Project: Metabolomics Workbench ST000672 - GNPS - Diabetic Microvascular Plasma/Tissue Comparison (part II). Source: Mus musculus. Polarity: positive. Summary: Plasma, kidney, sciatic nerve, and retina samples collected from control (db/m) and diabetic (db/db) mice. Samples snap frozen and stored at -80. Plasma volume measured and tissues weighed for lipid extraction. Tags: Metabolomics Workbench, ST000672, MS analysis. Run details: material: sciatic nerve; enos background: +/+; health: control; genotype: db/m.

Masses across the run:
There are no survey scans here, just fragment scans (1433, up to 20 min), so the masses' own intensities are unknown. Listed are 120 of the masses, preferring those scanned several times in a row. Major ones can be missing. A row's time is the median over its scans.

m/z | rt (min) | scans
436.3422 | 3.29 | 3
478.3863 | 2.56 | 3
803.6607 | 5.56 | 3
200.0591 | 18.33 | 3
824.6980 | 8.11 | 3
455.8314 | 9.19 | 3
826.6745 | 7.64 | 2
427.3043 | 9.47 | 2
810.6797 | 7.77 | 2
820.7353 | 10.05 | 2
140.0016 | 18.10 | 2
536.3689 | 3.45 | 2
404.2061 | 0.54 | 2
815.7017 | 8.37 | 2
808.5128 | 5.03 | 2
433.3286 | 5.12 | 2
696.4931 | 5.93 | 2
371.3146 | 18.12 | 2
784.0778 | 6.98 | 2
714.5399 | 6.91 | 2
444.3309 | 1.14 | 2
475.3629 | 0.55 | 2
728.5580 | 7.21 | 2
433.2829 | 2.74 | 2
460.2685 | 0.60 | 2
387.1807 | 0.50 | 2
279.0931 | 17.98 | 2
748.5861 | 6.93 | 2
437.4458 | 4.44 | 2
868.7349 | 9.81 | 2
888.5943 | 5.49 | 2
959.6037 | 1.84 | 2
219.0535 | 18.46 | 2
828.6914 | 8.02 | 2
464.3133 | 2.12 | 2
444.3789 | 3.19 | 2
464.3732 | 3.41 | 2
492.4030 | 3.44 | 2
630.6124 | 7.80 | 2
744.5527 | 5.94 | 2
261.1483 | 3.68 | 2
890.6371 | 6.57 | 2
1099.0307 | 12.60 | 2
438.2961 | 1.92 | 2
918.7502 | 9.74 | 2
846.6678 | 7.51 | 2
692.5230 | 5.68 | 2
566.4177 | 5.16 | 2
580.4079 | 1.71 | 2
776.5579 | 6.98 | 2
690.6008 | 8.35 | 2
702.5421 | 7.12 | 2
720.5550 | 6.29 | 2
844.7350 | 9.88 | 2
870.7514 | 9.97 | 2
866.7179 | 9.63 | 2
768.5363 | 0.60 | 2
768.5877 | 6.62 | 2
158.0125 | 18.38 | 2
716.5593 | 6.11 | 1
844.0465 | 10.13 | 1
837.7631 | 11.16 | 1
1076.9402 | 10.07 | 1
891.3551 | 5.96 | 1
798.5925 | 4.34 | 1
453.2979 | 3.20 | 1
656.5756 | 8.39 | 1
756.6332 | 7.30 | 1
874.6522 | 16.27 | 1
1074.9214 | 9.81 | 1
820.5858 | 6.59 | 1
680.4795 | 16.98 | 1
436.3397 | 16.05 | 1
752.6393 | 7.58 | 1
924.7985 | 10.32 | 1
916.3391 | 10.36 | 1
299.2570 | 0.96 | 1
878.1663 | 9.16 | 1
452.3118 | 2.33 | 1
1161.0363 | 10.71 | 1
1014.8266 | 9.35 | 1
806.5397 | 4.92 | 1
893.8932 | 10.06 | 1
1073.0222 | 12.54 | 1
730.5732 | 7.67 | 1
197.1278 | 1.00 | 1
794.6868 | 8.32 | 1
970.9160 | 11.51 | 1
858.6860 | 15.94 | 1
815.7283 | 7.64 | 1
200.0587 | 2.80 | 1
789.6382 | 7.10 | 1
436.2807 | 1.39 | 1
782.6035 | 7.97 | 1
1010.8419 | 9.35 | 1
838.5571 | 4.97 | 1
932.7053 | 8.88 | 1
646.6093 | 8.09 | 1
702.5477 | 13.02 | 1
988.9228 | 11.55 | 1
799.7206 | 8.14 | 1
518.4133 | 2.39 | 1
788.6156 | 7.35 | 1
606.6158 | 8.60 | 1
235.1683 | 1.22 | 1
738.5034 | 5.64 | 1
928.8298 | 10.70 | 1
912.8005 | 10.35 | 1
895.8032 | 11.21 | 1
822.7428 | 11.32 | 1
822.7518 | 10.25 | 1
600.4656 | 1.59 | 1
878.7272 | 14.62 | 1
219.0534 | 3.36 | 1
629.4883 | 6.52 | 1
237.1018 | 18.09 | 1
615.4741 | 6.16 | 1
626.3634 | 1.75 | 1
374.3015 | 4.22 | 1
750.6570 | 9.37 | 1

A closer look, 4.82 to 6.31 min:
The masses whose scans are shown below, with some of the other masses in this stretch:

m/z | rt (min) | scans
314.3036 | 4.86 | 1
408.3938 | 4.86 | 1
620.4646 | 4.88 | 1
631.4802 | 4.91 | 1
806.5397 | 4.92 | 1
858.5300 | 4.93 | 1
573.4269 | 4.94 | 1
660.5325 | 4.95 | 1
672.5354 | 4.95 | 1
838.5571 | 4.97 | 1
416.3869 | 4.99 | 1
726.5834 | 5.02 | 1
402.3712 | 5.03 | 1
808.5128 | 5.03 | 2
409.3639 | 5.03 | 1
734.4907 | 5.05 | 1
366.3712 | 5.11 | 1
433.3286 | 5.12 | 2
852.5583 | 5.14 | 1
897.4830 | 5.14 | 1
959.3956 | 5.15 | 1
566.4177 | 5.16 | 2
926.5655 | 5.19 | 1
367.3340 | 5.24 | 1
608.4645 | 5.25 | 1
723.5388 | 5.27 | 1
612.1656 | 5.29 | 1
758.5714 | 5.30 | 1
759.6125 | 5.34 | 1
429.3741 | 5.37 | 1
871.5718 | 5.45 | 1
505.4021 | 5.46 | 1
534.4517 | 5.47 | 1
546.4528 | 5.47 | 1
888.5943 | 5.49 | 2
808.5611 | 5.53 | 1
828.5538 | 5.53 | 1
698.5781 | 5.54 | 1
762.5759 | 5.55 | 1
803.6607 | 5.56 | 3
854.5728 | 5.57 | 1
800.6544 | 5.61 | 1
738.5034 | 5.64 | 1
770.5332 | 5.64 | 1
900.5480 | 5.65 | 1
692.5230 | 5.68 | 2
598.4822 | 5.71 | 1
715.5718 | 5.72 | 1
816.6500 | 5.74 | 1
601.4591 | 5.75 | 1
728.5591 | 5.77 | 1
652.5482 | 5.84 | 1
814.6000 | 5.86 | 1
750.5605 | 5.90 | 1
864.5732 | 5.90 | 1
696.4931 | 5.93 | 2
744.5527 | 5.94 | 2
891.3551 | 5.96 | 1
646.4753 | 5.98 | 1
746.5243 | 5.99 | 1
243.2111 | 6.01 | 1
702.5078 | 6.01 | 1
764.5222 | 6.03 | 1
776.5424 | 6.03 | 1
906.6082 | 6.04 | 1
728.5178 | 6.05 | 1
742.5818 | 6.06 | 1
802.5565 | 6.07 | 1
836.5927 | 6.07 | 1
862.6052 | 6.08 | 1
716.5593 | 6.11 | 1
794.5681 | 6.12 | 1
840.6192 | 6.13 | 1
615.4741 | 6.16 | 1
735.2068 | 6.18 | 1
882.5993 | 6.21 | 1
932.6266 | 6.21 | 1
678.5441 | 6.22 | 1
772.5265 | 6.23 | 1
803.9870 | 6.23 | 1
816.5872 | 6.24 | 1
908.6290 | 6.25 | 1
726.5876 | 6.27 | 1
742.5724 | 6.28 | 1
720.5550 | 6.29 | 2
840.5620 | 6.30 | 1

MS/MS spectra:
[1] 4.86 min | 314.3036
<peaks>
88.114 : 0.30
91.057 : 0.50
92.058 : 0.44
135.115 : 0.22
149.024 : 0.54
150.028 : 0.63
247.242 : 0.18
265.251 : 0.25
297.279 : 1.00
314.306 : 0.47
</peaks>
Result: The ion is C19H40NO2+.

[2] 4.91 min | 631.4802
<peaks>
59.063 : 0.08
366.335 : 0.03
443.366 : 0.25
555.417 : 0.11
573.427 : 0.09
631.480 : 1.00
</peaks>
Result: Candidate ion formulas, none certain: C34H68N2O6P+ 0.22.

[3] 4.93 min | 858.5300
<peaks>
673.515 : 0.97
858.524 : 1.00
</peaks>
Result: Fragments are those of a phosphatidylserine. Mass fits PS 42:9, C48H76NO10P, as [M+H]+.

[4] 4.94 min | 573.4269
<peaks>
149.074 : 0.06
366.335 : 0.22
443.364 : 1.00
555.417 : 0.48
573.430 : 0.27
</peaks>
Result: Ion C31H61N2O5S+, likely [M+H]+ of C31H60N2O5S; structure open. Likely class: Fatty Acyls.
Assigned peaks: 149.074 = C5H13N2OS+; 366.335 = C23H44NO2+; 555.417 = C31H59N2O4S+; 573.430 = precursor
Candidates for C31H60N2O5S [M+H]+, with the chance of each: CCCCCCCCCCCCCCCCCCCC(=O)SCCNC(=O)CCNC(=O)C(O)C(C)(C)CO (in silico) 0.21; something else 0.79

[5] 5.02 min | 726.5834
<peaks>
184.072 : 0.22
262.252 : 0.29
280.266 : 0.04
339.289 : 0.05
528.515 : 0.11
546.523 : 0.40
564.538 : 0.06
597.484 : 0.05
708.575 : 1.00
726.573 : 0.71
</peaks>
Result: Ion C42H80NO8+, likely [M+H]+ of C42H79NO8; structure open. Likely class: Sphingolipids.
Assigned peaks: 262.252 = C18H32N+; 339.289 = C21H39O3+; 528.515 = C36H66NO+; 546.523 = C36H68NO2+; 564.538 = C36H70NO3+; 597.484 = C39H65O4+; 708.575 = C42H78NO7+

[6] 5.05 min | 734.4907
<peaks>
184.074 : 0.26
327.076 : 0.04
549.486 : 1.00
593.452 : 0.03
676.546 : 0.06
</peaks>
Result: PS 32:1, C38H72NO10P, [M+H]+; phosphatidylserine by its class-specific fragments.
Assigned peaks: 549.486 = C35H65O4+

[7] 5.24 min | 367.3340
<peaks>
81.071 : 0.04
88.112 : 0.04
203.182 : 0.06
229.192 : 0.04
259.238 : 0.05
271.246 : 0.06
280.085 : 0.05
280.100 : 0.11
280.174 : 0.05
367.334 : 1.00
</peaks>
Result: Best ion formula, uncertain: C27H43+. This scan alone may not settle the call.

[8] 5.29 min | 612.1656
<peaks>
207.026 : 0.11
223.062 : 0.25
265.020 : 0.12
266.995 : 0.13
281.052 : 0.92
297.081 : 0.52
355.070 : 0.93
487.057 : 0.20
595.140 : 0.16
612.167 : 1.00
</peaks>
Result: Losses from the precursor: NH3 to 595.140.

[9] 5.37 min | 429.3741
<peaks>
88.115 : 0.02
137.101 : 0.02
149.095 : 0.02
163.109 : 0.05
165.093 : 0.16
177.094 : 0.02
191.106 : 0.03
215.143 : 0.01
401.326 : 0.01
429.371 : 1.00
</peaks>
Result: The ion is C29H49O2+. This scan alone may not settle the call.

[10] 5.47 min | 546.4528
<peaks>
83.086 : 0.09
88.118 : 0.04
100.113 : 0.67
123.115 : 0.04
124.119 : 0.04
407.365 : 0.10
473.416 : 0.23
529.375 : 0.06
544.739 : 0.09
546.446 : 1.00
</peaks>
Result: Best ion formula, uncertain: C34H60NO4+. This scan alone may not settle the call.
Assigned peaks: 83.086 = C6H11+; 100.113 = C6H14N+; 546.446 = precursor

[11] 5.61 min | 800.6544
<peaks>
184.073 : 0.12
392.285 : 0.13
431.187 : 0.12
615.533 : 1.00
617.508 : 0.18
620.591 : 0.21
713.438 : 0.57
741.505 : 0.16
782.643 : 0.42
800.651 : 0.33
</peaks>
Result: Losses from the precursor: H2O to 782.643, C6H12O6 to 620.591.

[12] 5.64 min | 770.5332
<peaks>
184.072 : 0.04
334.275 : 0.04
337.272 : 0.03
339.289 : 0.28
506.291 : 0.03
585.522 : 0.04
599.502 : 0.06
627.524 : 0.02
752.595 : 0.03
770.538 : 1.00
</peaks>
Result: Tentatively the lipid PS O-36:4 (C42H76NO9P, [M+H]+).
Assigned peaks: 184.072 = C5H15NO4P+; 334.275 = C21H36NO2+; 337.272 = C21H37O3+; 339.289 = C21H39O3+; 506.291 = C24H45NO8P+; 585.522 = C39H69O3+; 599.502 = C39H67O4+; 770.538 = precursor

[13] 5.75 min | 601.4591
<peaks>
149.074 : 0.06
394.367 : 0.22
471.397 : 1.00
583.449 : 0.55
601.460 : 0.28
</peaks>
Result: Ion C33H65N2O5S+, likely [M+H]+ of C33H64N2O5S; structure open. Likely class: Fatty Acyls.
Assigned peaks: 149.074 = C5H13N2OS+; 394.367 = C25H48NO2+; 583.449 = C33H63N2O4S+; 601.460 = precursor
Candidates for C33H64N2O5S [M+H]+, with the chance of each: CCCCCCCCCCCCCCCCCCCCCC(=O)SCCNC(=O)CCNC(=O)C(O)C(C)(C)CO (in silico) 0.19; something else 0.81

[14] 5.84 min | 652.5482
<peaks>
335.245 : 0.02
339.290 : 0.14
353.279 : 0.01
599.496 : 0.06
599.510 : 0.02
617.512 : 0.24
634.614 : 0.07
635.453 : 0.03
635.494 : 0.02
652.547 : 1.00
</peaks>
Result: Best ion formula, uncertain: C39H74NO6+.
Assigned peaks: 339.290 = C21H39O3+; 617.512 = C39H69O5+; 652.547 = precursor

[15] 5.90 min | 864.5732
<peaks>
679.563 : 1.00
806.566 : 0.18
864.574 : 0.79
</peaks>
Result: [M+H]+ of PS 42:6, C48H82NO10P (rule-based lipid annotation).
Assigned peaks: 806.566 = C46H81NO8P+; 864.574 = precursor

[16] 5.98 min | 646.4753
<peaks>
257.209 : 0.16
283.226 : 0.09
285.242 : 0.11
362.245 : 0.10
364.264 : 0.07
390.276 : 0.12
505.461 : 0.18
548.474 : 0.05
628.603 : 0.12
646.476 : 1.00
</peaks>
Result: Tentatively the lipid PE O-30:2 (C35H68NO7P, [M+H]+).
Assigned peaks: 257.209 = C15H29O3+; 283.226 = C17H31O3+; 285.242 = C17H33O3+; 362.245 = C18H37NO4P+; 390.276 = C20H41NO4P+; 505.461 = C33H61O3+; 646.476 = precursor

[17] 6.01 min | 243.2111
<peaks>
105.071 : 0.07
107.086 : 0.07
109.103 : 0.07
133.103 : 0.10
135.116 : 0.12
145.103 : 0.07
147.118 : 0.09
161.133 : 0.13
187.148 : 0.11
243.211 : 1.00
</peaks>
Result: Best ion formula, uncertain: C18H27+. This scan alone may not settle the call.

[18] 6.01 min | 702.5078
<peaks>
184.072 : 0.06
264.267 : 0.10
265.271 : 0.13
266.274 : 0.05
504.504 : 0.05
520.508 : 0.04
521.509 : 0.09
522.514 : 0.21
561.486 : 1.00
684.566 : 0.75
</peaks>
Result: The ion is C38H73NO8P+. Likely class: Glycerophospholipids.
Assigned peaks: 264.267 = C18H34N+; 520.508 = C34H66NO2+; 561.486 = C36H65O4+

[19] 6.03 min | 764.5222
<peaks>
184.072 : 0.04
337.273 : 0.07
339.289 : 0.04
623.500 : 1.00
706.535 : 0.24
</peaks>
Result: PE 38:6, C43H74NO8P, [M+H]+; phosphatidylethanolamine by its class-specific fragments.
Assigned peaks: 337.273 = C21H37O3+; 339.289 = C21H39O3+

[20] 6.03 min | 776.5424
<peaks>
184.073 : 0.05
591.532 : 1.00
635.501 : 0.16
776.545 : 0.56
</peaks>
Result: The ion is C41H79NO10P+. Likely class: Glycerophospholipids.
Assigned peaks: 184.073 = C5H15NO4P+; 591.532 = C38H71O4+; 635.501 = C35H72O7P+; 776.545 = precursor

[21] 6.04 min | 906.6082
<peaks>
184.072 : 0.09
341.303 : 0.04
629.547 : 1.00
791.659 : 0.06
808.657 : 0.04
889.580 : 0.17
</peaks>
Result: Fragments are those of a phosphatidylinositol. Mass fits PI 38:3, C47H85O13P, as [M+NH4]+.
Assigned peaks: 341.303 = C21H41O3+; 629.547 = C41H73O4+; 889.580 = C47H86O13P+

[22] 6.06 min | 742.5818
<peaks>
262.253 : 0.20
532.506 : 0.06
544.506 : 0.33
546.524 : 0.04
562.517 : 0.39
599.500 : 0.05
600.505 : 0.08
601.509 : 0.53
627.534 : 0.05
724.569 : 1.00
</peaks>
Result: Ion C42H80NO9+, likely [M+H]+ of C42H79NO9; structure open. Likely class: Sphingolipids.
Assigned peaks: 262.253 = C18H32N+; 532.506 = C35H66NO2+; 546.524 = C36H68NO2+; 562.517 = C36H68NO3+; 599.500 = C39H67O4+; 627.534 = C41H71O4+; 724.569 = C42H78NO8+

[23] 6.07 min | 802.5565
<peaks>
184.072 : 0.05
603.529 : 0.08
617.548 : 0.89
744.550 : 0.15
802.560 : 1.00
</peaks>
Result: Fragments are those of a phosphatidylserine. Mass fits PS 37:2, C43H80NO10P, as [M+H]+.
Assigned peaks: 617.548 = C40H73O4+; 744.550 = C41H79NO8P+; 802.560 = precursor

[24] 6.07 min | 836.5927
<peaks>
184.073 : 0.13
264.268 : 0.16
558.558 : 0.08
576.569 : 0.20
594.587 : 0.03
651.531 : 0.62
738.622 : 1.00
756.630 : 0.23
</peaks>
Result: [M+H]+ of SHexCer 38:1;O2, C44H85NO11S.
Assigned peaks: 264.268 = C18H34N+; 558.558 = C38H72NO+; 576.569 = C38H74NO2+; 651.531 = C43H71O4+; 738.622 = C44H84NO7+; 756.630 = C44H86NO8+

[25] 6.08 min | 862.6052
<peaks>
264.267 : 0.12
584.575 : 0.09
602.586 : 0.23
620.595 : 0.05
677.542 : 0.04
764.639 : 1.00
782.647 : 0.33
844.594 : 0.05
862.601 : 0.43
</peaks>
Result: [M+H]+ of SHexCer 40:2;O2, C46H87NO11S.
Assigned peaks: 264.267 = C18H34N+; 584.575 = C40H74NO+; 602.586 = C40H76NO2+; 620.595 = C40H78NO3+; 764.639 = C46H86NO7+; 782.647 = C46H88NO8+; 844.594 = C46H86NO10S+; 862.601 = precursor

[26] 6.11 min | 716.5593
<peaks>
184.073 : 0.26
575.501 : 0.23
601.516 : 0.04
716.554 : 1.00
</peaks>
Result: ether phosphatidylcholine; PC O-32:2; C40H78NO7P; [M+H]+.
Assigned peaks: 184.073 = C5H15NO4P+; 575.501 = C37H67O4+; 601.516 = C39H69O4+; 716.554 = precursor

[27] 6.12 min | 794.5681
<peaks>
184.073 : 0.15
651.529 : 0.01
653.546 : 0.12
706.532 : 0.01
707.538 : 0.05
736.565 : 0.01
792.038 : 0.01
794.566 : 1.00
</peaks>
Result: The ion is C45H81NO8P+. Likely class: Glycerophospholipids.
Assigned peaks: 184.073 = C5H15NO4P+; 707.538 = C42H76O6P+; 736.565 = C43H79NO6P+; 794.566 = precursor

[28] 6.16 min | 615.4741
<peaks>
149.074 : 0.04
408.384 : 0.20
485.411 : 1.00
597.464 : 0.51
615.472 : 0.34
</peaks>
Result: Candidate ion formulas, none certain: C34H67N2O5S+ 0.16. Losses from the precursor: H2O to 597.464.

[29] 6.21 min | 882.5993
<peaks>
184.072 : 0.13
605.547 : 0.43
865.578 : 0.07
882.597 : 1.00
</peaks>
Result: Level 4: C45H89NO13P+.
Assigned peaks: 184.072 = C5H15NO4P+; 605.547 = C39H73O4+; 865.578 = C45H86O13P+; 882.597 = precursor

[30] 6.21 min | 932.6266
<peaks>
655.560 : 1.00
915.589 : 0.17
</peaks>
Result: Ion C49H91NO13P+, likely [M+NH4]+ of C49H87O13P; structure open. Likely class: Glycerophospholipids.
Assigned peaks: 915.589 = C49H88O13P+

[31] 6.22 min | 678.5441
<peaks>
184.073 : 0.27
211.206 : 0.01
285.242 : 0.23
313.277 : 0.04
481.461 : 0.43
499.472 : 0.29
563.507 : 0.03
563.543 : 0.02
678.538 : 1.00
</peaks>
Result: Lipid: PC O-29:0 (C37H76NO7P, [M+H]+).
Assigned peaks: 184.073 = C5H15NO4P+; 285.242 = C17H33O3+; 481.461 = C31H61O3+; 499.472 = C31H63O4+; 678.538 = precursor

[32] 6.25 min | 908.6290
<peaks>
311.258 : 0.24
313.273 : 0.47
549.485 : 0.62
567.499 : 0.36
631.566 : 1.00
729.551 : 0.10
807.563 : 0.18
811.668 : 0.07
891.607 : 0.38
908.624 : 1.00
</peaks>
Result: digalactosyldiacylglycerol; DGDG 16:0_16:1; C47H86O15; [M+NH4]+.
Assigned peaks: 311.258 = C19H35O3+; 313.273 = C19H37O3+; 549.485 = C35H65O4+; 567.499 = C35H67O5+; 631.566 = C41H75O4+; 729.551 = C41H77O10+; 807.563 = C46H79O11+; 891.607 = C47H87O15+; 908.624 = precursor

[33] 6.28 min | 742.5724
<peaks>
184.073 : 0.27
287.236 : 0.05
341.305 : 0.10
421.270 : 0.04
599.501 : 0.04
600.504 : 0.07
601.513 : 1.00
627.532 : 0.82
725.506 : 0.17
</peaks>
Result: Ion C42H81NO7P+; neutral C42H80NO7P, RDBE 4; structure open.
Assigned peaks: 184.073 = C5H15NO4P+; 287.236 = C20H31O+; 341.305 = C21H41O3+; 421.270 = C21H42O6P+; 627.532 = C41H71O4+

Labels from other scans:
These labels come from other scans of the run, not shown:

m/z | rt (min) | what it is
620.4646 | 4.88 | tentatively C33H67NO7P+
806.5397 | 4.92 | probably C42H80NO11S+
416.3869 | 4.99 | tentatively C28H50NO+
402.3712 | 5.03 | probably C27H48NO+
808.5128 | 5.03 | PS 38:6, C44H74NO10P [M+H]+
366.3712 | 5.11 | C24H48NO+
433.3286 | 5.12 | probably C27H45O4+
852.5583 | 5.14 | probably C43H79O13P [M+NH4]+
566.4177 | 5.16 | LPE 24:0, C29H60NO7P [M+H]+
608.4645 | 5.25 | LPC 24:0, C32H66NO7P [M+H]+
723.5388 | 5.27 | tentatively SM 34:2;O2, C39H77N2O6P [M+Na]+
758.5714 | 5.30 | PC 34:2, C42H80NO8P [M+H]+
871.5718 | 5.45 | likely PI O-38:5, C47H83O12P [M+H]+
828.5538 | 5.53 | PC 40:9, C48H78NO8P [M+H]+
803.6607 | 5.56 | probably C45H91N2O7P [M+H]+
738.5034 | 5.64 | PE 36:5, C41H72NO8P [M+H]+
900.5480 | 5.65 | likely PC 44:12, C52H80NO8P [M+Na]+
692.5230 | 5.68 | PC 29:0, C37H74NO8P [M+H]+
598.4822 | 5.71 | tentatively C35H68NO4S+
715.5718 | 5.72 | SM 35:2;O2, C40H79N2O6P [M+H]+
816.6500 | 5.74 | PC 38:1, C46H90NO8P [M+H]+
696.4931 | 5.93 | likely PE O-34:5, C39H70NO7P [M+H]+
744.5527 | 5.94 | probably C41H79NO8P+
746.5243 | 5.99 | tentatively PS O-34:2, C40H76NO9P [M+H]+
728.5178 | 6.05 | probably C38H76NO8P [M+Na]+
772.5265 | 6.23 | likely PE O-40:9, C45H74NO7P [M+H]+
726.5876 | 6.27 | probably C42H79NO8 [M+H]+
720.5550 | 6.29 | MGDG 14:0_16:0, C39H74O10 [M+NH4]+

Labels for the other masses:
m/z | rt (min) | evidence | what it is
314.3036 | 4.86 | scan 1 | probably C19H40NO2+
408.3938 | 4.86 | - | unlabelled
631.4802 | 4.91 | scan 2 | unlabelled
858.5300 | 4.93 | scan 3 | PS 42:9, C48H76NO10P [M+H]+
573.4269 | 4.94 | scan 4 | probably C31H60N2O5S [M+H]+
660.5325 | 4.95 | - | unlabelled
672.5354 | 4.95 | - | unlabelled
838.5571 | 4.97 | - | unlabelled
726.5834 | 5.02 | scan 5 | probably C42H79NO8 [M+H]+
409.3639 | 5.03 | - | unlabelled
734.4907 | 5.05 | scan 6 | PS 32:1, C38H72NO10P [M+H]+
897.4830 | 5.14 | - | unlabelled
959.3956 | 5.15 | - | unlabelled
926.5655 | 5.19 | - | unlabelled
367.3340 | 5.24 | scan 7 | tentatively C27H43+
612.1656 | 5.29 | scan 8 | unlabelled
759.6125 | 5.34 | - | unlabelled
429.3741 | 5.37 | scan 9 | probably C29H49O2+
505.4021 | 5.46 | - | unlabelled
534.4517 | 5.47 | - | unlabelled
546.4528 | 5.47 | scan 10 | tentatively C34H60NO4+
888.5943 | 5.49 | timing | probably [M+NH4]+ of the molecule that gives 871.5718 (likely PI O-38:5)
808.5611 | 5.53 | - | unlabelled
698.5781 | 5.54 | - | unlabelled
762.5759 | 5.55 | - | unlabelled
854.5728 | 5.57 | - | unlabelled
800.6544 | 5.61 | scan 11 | unlabelled
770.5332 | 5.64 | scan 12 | tentatively PS O-36:4, C42H76NO9P [M+H]+
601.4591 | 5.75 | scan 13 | probably C33H64N2O5S [M+H]+
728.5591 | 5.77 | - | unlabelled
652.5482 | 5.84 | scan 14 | tentatively C39H74NO6+
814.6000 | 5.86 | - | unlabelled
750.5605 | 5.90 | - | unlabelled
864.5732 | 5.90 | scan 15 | PS 42:6, C48H82NO10P [M+H]+
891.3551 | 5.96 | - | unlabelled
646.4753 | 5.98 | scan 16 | tentatively PE O-30:2, C35H68NO7P [M+H]+
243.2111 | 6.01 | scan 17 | tentatively C18H27+
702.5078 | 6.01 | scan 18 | C38H73NO8P+
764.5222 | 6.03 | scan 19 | PE 38:6, C43H74NO8P [M+H]+
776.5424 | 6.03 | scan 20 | C41H79NO10P+
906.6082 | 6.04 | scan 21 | PI 38:3, C47H85O13P [M+NH4]+
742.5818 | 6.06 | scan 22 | probably C42H79NO9 [M+H]+
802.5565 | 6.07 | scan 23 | PS 37:2, C43H80NO10P [M+H]+
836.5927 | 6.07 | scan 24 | SHexCer 38:1;O2, C44H85NO11S [M+H]+
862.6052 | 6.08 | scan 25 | SHexCer 40:2;O2, C46H87NO11S [M+H]+
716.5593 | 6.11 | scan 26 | PC O-32:2, C40H78NO7P [M+H]+
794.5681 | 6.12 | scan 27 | C45H81NO8P+
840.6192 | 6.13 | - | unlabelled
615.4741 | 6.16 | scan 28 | unlabelled
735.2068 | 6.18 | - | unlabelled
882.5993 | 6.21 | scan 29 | C45H89NO13P+
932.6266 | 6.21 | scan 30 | probably C49H87O13P [M+NH4]+
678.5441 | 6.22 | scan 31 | PC O-29:0, C37H76NO7P [M+H]+
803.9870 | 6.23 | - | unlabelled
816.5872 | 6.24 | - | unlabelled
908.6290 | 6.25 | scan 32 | DGDG 16:0_16:1, C47H86O15 [M+NH4]+
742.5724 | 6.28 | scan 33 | C42H81NO7P+
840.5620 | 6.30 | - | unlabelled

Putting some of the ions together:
- At 5.45 min, 2 masses probably come from one molecule, likely PI O-38:5 (C47H83O12P): 871.5718 [M+H]+ and 888.5943 [M+NH4]+.